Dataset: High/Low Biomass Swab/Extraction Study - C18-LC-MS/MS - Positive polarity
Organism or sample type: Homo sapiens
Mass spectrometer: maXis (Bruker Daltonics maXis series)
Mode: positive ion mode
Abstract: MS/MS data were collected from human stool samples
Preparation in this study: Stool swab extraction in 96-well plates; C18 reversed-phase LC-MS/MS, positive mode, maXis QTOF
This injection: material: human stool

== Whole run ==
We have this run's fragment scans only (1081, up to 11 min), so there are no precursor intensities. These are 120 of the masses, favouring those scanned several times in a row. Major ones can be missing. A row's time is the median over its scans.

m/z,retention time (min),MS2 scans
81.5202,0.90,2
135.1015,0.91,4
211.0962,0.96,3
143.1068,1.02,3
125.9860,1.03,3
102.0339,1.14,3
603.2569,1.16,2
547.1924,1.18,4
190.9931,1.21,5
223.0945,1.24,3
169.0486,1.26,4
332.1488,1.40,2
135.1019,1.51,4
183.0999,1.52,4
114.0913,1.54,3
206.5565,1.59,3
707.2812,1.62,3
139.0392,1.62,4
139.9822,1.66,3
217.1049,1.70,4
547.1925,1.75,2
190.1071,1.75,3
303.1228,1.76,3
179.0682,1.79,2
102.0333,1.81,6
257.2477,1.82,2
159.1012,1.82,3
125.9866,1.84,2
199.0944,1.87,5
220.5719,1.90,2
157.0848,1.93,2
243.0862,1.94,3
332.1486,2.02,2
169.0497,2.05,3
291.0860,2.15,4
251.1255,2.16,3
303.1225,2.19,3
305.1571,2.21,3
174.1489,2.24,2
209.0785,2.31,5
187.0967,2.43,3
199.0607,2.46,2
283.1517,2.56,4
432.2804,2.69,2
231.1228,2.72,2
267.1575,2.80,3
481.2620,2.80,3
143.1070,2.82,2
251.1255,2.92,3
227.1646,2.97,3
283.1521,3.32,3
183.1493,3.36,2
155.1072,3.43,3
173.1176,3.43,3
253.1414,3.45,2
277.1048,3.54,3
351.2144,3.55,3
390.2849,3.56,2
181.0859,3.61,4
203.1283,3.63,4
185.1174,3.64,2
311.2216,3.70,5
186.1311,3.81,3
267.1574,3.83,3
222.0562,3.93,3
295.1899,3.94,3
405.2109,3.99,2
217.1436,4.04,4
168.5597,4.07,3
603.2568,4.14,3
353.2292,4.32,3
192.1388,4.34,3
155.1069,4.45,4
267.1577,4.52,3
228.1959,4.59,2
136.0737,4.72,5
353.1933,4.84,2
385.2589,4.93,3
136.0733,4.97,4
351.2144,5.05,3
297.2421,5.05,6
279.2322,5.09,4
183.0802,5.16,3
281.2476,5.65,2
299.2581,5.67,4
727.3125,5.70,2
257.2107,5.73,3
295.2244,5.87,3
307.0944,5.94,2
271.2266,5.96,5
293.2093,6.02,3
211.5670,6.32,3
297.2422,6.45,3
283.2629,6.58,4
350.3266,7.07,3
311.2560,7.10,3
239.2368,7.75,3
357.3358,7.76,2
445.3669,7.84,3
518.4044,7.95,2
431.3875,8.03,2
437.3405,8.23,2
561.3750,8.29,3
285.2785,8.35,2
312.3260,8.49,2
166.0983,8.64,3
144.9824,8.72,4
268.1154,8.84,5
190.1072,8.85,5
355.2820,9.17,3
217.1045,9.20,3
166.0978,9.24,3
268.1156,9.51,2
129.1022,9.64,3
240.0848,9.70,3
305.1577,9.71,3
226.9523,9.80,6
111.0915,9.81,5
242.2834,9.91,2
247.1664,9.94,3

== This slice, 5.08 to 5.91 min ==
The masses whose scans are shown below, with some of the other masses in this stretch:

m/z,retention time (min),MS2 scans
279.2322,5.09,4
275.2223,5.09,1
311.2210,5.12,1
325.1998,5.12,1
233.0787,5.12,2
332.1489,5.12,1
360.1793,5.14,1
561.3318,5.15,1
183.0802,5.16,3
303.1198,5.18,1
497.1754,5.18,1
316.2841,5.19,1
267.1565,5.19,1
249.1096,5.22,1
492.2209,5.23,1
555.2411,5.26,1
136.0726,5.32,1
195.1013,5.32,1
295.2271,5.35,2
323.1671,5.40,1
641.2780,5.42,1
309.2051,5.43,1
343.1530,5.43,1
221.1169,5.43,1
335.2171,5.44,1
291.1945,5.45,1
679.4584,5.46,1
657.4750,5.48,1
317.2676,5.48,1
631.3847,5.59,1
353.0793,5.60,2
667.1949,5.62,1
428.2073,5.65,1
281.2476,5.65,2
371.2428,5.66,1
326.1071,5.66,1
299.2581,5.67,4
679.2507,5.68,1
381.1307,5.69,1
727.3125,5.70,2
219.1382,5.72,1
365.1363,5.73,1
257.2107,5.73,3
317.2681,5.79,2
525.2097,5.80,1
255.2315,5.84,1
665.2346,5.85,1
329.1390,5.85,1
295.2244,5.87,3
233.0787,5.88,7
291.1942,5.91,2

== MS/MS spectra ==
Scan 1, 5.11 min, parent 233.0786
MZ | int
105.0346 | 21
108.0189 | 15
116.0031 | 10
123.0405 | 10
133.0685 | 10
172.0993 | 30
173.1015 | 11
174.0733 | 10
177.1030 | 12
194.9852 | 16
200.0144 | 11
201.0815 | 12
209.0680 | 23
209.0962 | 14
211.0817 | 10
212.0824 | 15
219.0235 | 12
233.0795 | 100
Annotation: Ion formula probably C11H14NaO4+. Another ion of the same compound would help confirm this.

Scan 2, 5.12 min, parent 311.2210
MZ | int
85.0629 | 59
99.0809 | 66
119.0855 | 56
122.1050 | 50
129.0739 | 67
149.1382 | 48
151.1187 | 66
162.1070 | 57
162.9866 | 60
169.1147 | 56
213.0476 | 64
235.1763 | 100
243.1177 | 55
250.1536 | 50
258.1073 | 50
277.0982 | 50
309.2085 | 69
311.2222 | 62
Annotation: Ion formula probably C18H31O4+. This scan alone may not settle the call. Much of the strong signal is not assigned to this ion.

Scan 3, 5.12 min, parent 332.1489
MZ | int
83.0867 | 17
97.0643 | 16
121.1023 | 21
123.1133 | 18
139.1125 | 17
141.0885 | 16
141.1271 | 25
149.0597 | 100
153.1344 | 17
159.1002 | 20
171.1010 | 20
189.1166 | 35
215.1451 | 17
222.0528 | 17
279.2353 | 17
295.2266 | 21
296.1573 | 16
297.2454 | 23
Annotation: Ion formula probably C18H22NO5+.
Assigned peaks:
  215.1451 = C15H19O+
  171.1010 = C9H15O3+
  159.1002 = C8H15O3+
  149.0597 = C9H9O2+
  141.1271 = C9H17O+
  139.1125 = C9H15O+
  121.1023 = C9H13+
  97.0643 = C6H9O+
  83.0867 = C6H11+

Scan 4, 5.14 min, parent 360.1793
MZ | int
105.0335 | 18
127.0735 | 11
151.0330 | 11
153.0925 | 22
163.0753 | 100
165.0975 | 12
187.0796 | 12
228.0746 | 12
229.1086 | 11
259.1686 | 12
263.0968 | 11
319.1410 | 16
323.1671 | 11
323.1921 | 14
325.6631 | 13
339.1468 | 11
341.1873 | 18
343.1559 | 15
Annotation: Ion formula probably C20H26NO5+. This scan alone may not settle the call.
Assigned peaks:
  343.1559 = C20H23O5+
  259.1686 = C17H23O2+
  229.1086 = C11H17O5+
  163.0753 = C10H11O2+
  153.0925 = C9H13O2+
  105.0335 = C7H5O+

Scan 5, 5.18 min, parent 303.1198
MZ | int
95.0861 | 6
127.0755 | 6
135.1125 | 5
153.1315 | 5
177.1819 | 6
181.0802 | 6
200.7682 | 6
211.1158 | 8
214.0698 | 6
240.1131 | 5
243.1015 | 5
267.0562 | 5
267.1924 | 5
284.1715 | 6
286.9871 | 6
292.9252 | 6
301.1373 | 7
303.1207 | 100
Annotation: Ion formula probably C15H20NaO5+. Another ion of the same compound would help confirm this.

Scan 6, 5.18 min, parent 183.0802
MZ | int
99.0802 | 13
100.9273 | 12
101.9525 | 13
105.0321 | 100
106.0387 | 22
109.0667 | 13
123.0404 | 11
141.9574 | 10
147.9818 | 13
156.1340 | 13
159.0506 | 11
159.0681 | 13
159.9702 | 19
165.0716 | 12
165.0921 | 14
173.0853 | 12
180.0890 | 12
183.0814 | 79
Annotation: Ion formula probably C13H11O+.

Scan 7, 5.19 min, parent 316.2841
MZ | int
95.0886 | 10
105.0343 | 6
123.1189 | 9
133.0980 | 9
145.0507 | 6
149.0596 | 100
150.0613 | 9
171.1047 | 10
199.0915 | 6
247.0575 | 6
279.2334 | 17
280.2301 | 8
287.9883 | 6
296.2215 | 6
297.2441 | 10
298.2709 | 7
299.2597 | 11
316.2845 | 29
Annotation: Ion formula probably C18H38NO3+.

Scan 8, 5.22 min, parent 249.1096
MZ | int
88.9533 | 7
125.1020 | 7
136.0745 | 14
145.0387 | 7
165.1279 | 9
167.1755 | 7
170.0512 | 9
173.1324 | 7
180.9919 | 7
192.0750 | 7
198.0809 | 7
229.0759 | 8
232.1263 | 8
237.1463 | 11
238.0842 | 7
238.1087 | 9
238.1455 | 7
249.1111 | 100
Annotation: Ion formula probably C12H18NaO4+. This scan alone may not settle the call.

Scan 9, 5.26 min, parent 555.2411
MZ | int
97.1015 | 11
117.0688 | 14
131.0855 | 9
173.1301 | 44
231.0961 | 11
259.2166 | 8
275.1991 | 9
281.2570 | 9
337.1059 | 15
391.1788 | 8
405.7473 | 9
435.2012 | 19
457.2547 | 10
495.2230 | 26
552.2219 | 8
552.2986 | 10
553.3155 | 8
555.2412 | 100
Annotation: Mass differences fit C2H4O2 to 495.2230. Fragments with one fitting formula: 97.1015 C7H13+.

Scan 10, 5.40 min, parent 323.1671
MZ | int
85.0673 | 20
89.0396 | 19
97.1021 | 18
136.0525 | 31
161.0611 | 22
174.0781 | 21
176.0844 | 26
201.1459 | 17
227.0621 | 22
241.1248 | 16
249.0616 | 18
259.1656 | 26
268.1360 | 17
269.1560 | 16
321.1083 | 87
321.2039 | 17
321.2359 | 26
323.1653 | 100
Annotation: Fragments with one fitting formula: 97.1021 C7H13+, 89.0396 C7H5+.

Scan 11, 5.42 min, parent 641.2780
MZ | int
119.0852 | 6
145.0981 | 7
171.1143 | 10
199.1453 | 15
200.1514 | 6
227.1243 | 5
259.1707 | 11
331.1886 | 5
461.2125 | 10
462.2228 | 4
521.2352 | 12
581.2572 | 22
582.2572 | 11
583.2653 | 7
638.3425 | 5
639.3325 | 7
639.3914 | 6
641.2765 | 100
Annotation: Mass differences fit C2H4O2 to 581.2572, C6H12O6 to 461.2125.

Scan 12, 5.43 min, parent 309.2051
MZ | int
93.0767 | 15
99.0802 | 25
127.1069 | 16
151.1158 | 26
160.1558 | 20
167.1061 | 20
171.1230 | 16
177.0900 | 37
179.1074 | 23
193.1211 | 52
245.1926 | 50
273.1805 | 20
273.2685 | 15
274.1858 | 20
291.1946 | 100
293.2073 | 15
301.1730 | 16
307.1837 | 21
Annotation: Ion formula probably C18H29O4+. Much of the strong signal is not assigned to this ion.

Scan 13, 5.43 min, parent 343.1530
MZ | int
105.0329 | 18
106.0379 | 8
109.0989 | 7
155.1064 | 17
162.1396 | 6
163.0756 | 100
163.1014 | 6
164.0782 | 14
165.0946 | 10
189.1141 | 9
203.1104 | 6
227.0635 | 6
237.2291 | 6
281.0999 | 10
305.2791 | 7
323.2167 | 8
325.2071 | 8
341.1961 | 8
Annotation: Likely Di(propylene glycol) dibenzoate, CC(COCC(C)OC(=O)c1ccccc1)OC(=O)c1ccccc1 or a close isomer (C20H22O5, [M+H]+).
Candidates for C20H22O5 [M+H]+, with the chance of each:
  Di(propylene glycol) dibenzoate, CC(COCC(C)OC(=O)c1ccccc1)OC(=O)c1ccccc1 (43%)
  2-(2-benzoyloxypropoxy)propyl benzoate, CC(COC(=O)c1ccccc1)OCC(C)OC(=O)c1ccccc1 (5%)
  none of these (52%)
Assigned peaks:
  189.1141 = C9H17O4+
  163.0756 = C10H11O2+
  155.1064 = C9H15O2+
  105.0329 = C7H5O+

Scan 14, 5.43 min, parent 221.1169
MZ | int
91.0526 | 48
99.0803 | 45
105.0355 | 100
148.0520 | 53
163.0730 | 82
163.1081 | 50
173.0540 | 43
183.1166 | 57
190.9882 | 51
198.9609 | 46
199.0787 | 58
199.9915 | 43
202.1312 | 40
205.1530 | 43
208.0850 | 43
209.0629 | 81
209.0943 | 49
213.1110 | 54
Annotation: Ion formula probably C13H17O3+. This scan alone may not settle the call. Much of the strong signal is not assigned to this ion.

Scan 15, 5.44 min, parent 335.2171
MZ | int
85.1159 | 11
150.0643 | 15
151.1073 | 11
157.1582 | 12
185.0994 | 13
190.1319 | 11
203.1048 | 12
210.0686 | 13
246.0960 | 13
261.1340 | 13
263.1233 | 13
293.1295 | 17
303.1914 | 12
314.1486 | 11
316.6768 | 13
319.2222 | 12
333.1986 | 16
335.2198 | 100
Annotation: Ion formula probably C18H32NaO4+. Another ion of the same compound would help confirm this.

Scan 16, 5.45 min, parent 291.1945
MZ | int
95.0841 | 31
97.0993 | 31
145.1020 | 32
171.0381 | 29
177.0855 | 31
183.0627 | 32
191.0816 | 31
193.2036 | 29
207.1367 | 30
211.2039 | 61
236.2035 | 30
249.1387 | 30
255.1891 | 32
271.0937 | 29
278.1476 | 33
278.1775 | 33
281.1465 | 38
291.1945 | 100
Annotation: Ion formula probably C18H27O3+. This scan alone may not settle the call. Much of the strong signal is not assigned to this ion.

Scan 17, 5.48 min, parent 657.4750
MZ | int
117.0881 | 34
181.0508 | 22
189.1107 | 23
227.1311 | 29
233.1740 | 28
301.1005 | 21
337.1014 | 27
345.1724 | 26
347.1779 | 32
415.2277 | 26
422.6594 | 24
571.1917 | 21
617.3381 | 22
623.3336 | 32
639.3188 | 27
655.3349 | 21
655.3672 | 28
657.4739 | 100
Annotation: Ion formula probably C33H69O12+. This spectrum alone may not be enough to confirm it. Much of the strong signal is not assigned to this ion.

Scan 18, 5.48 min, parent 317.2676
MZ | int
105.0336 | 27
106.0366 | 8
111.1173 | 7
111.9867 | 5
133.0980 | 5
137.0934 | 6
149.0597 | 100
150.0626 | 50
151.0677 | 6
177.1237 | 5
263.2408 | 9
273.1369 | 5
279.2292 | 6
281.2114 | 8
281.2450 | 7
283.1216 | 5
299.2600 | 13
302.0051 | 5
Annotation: Ion formula C18H37O4+; adduct and structure open. This scan alone may not settle the call.

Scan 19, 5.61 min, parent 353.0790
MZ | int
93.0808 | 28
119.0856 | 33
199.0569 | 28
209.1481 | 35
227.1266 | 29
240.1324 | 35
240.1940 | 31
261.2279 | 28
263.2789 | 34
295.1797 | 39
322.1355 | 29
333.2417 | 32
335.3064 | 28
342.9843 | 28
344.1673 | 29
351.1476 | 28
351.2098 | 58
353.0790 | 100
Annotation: Fragments with one fitting formula: 119.0856 C9H11+.

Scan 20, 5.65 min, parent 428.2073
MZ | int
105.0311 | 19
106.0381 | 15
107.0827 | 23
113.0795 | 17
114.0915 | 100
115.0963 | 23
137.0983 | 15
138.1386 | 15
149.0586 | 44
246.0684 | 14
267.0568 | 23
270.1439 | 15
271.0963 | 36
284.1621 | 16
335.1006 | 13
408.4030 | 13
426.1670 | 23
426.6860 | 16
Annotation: Ion formula probably C24H30NO6+.

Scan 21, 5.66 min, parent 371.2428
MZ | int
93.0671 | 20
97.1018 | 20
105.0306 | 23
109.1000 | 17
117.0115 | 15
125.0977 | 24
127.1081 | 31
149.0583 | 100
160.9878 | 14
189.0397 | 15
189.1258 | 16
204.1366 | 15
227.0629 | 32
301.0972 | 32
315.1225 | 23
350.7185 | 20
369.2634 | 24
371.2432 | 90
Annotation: Ion formula probably C20H35O6+. Another ion of the same compound would help confirm this. Much of the strong signal is not assigned to this ion.

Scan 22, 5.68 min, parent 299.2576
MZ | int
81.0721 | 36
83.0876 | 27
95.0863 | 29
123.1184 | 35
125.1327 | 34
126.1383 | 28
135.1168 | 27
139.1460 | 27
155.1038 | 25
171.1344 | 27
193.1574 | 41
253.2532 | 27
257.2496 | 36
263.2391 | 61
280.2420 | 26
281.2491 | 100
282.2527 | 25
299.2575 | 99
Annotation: Ion formula C18H35O3+; adduct and structure open.

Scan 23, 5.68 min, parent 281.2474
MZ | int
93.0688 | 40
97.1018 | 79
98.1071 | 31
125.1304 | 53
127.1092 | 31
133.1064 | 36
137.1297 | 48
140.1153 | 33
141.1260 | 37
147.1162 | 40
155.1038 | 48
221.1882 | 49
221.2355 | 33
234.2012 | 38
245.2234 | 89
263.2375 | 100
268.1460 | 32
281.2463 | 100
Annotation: Ion formula C18H33O2+; adduct and structure open. Much of the strong signal is not assigned to this ion.

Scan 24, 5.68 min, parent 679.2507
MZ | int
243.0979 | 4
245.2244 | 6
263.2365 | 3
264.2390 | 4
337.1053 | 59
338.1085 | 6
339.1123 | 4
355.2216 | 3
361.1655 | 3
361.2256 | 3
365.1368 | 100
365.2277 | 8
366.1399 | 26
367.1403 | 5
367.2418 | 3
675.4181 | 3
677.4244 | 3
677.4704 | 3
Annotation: Ion formula probably C38H40NaO10+. Another ion of the same compound would help confirm this.
Assigned peaks:
  243.0979 = C13H16NaO3+

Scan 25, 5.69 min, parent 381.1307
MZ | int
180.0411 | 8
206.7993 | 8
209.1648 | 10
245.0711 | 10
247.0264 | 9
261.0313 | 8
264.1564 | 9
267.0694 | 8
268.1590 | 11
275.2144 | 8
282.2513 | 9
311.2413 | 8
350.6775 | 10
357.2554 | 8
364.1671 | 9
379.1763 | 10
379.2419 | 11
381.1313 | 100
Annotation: Ion formula probably C20H22NaO6+. Another ion of the same compound would help confirm this.

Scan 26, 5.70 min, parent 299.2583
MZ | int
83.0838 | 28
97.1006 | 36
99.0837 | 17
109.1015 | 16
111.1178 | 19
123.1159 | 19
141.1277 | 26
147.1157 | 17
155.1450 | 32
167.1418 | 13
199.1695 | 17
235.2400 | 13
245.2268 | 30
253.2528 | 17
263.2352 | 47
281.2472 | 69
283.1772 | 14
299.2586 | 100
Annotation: Ion formula C18H35O3+; adduct and structure open.
Assigned peaks:
  299.2586 = precursor
  281.2472 = C18H33O2+
  263.2352 = C18H31O+
  253.2528 = C17H33O+
  245.2268 = C18H29+
  235.2400 = C17H31+
  199.1695 = C12H23O2+
  167.1418 = C11H19O+
  147.1157 = C11H15+
  141.1277 = C9H17O+
  123.1159 = C9H15+
  111.1178 = C8H15+
  109.1015 = C8H13+
  97.1006 = C7H13+

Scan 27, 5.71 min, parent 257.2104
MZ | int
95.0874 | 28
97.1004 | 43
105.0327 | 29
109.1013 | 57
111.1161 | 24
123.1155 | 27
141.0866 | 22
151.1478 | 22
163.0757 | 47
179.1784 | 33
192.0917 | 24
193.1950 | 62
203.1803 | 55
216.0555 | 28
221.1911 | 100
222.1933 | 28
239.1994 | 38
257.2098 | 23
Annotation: Ion formula probably C15H29O3+.

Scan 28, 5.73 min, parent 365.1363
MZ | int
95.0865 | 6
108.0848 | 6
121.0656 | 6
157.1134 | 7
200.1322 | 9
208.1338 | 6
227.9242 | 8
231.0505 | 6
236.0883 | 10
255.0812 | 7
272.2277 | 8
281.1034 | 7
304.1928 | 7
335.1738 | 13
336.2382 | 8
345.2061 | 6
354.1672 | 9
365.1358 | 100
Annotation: Ion formula C20H22NaO5+; adduct and structure open. Another ion of the same compound would help confirm this.

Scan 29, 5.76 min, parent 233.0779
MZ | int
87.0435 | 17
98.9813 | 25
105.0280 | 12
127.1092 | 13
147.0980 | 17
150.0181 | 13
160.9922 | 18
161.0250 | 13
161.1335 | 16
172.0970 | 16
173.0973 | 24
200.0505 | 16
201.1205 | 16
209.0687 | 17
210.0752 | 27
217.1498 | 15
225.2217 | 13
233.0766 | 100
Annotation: Ion formula probably C11H14NaO4+. Another ion of the same compound would help confirm this. Much of the strong signal is not assigned to this ion.

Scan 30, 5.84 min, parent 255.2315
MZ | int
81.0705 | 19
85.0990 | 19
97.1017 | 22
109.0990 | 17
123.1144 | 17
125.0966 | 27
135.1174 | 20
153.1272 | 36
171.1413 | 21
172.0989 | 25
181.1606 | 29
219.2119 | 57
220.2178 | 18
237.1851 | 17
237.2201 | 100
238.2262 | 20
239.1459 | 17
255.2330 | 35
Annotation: Ion formula C16H31O2+; adduct and structure open.
Assigned peaks:
  255.2330 = precursor
  237.2201 = C16H29O+
  219.2119 = C16H27+
  153.1272 = C10H17O+
  135.1174 = C10H15+
  125.0966 = C8H13O+
  97.1017 = C7H13+
  81.0705 = C6H9+

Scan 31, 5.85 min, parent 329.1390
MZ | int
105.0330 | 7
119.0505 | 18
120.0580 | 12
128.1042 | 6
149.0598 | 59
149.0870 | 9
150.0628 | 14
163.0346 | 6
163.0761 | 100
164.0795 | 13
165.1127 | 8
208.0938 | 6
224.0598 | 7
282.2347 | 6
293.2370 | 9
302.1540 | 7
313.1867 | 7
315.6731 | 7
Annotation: C19H21O5+; most likely C19H20O5 as [M+H]+. No structure assigned.
Assigned peaks:
  163.0761 = C10H11O2+
  149.0598 = C9H9O2+
  119.0505 = C8H7O+
  105.0330 = C7H5O+

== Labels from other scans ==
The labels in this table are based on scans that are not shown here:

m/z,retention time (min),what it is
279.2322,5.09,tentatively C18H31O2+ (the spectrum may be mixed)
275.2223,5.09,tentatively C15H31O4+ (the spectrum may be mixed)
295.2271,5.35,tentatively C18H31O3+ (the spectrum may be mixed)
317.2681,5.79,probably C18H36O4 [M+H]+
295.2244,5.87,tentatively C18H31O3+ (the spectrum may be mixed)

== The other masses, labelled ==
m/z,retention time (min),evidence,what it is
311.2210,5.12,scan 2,tentatively C18H31O4+ (the spectrum may be mixed)
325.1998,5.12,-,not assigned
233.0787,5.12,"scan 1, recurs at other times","tentatively C11H14NaO4+ (perhaps background, or a peak's tail)"
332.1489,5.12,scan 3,tentatively C18H22NO5+
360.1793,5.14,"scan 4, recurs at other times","tentatively C20H26NO5+ (perhaps background, or a peak's tail)"
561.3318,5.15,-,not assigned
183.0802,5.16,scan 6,tentatively C13H11O+
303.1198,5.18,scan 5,tentatively C15H20NaO5+
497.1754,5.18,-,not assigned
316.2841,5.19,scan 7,tentatively C18H38NO3+
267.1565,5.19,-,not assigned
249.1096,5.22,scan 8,tentatively C12H18NaO4+
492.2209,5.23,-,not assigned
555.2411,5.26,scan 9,not assigned
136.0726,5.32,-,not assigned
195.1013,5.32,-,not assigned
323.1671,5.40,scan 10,not assigned
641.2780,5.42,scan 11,not assigned
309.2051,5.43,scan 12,tentatively C18H29O4+ (the spectrum may be mixed)
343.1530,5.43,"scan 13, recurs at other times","likely Di(propylene glycol) dibenzoate or an isomer, C20H22O5 [M+H]+, usually a lab contaminant (perhaps background, or a peak's tail)"
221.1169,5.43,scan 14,tentatively C13H17O3+ (the spectrum may be mixed)
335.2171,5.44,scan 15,tentatively C18H32NaO4+
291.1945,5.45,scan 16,tentatively C18H27O3+ (the spectrum may be mixed)
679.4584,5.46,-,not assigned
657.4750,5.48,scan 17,tentatively C33H69O12+ (the spectrum may be mixed)
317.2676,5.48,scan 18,probably C18H37O4+
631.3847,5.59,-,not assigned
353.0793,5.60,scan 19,not assigned
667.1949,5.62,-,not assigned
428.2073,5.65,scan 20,tentatively C24H30NO6+
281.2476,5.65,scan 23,probably C18H33O2+ (the spectrum may be mixed)
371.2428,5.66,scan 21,tentatively C20H35O6+ (the spectrum may be mixed)
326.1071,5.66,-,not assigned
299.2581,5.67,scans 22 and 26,probably C18H35O3+
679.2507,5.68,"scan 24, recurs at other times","tentatively C38H40NaO10+ (perhaps background, or a peak's tail)"
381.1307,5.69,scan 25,tentatively C20H22NaO6+
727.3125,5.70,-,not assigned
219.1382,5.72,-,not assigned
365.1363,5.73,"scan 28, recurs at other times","probably C20H22NaO5+ (perhaps background, or a peak's tail)"
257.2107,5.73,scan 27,tentatively C15H29O3+
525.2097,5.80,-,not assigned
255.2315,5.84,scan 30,C16H31O2+
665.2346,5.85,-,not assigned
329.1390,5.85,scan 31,probably C19H20O5 [M+H]+
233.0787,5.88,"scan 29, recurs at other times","tentatively C11H14NaO4+ (the spectrum may be mixed) (perhaps background, or a peak's tail)"
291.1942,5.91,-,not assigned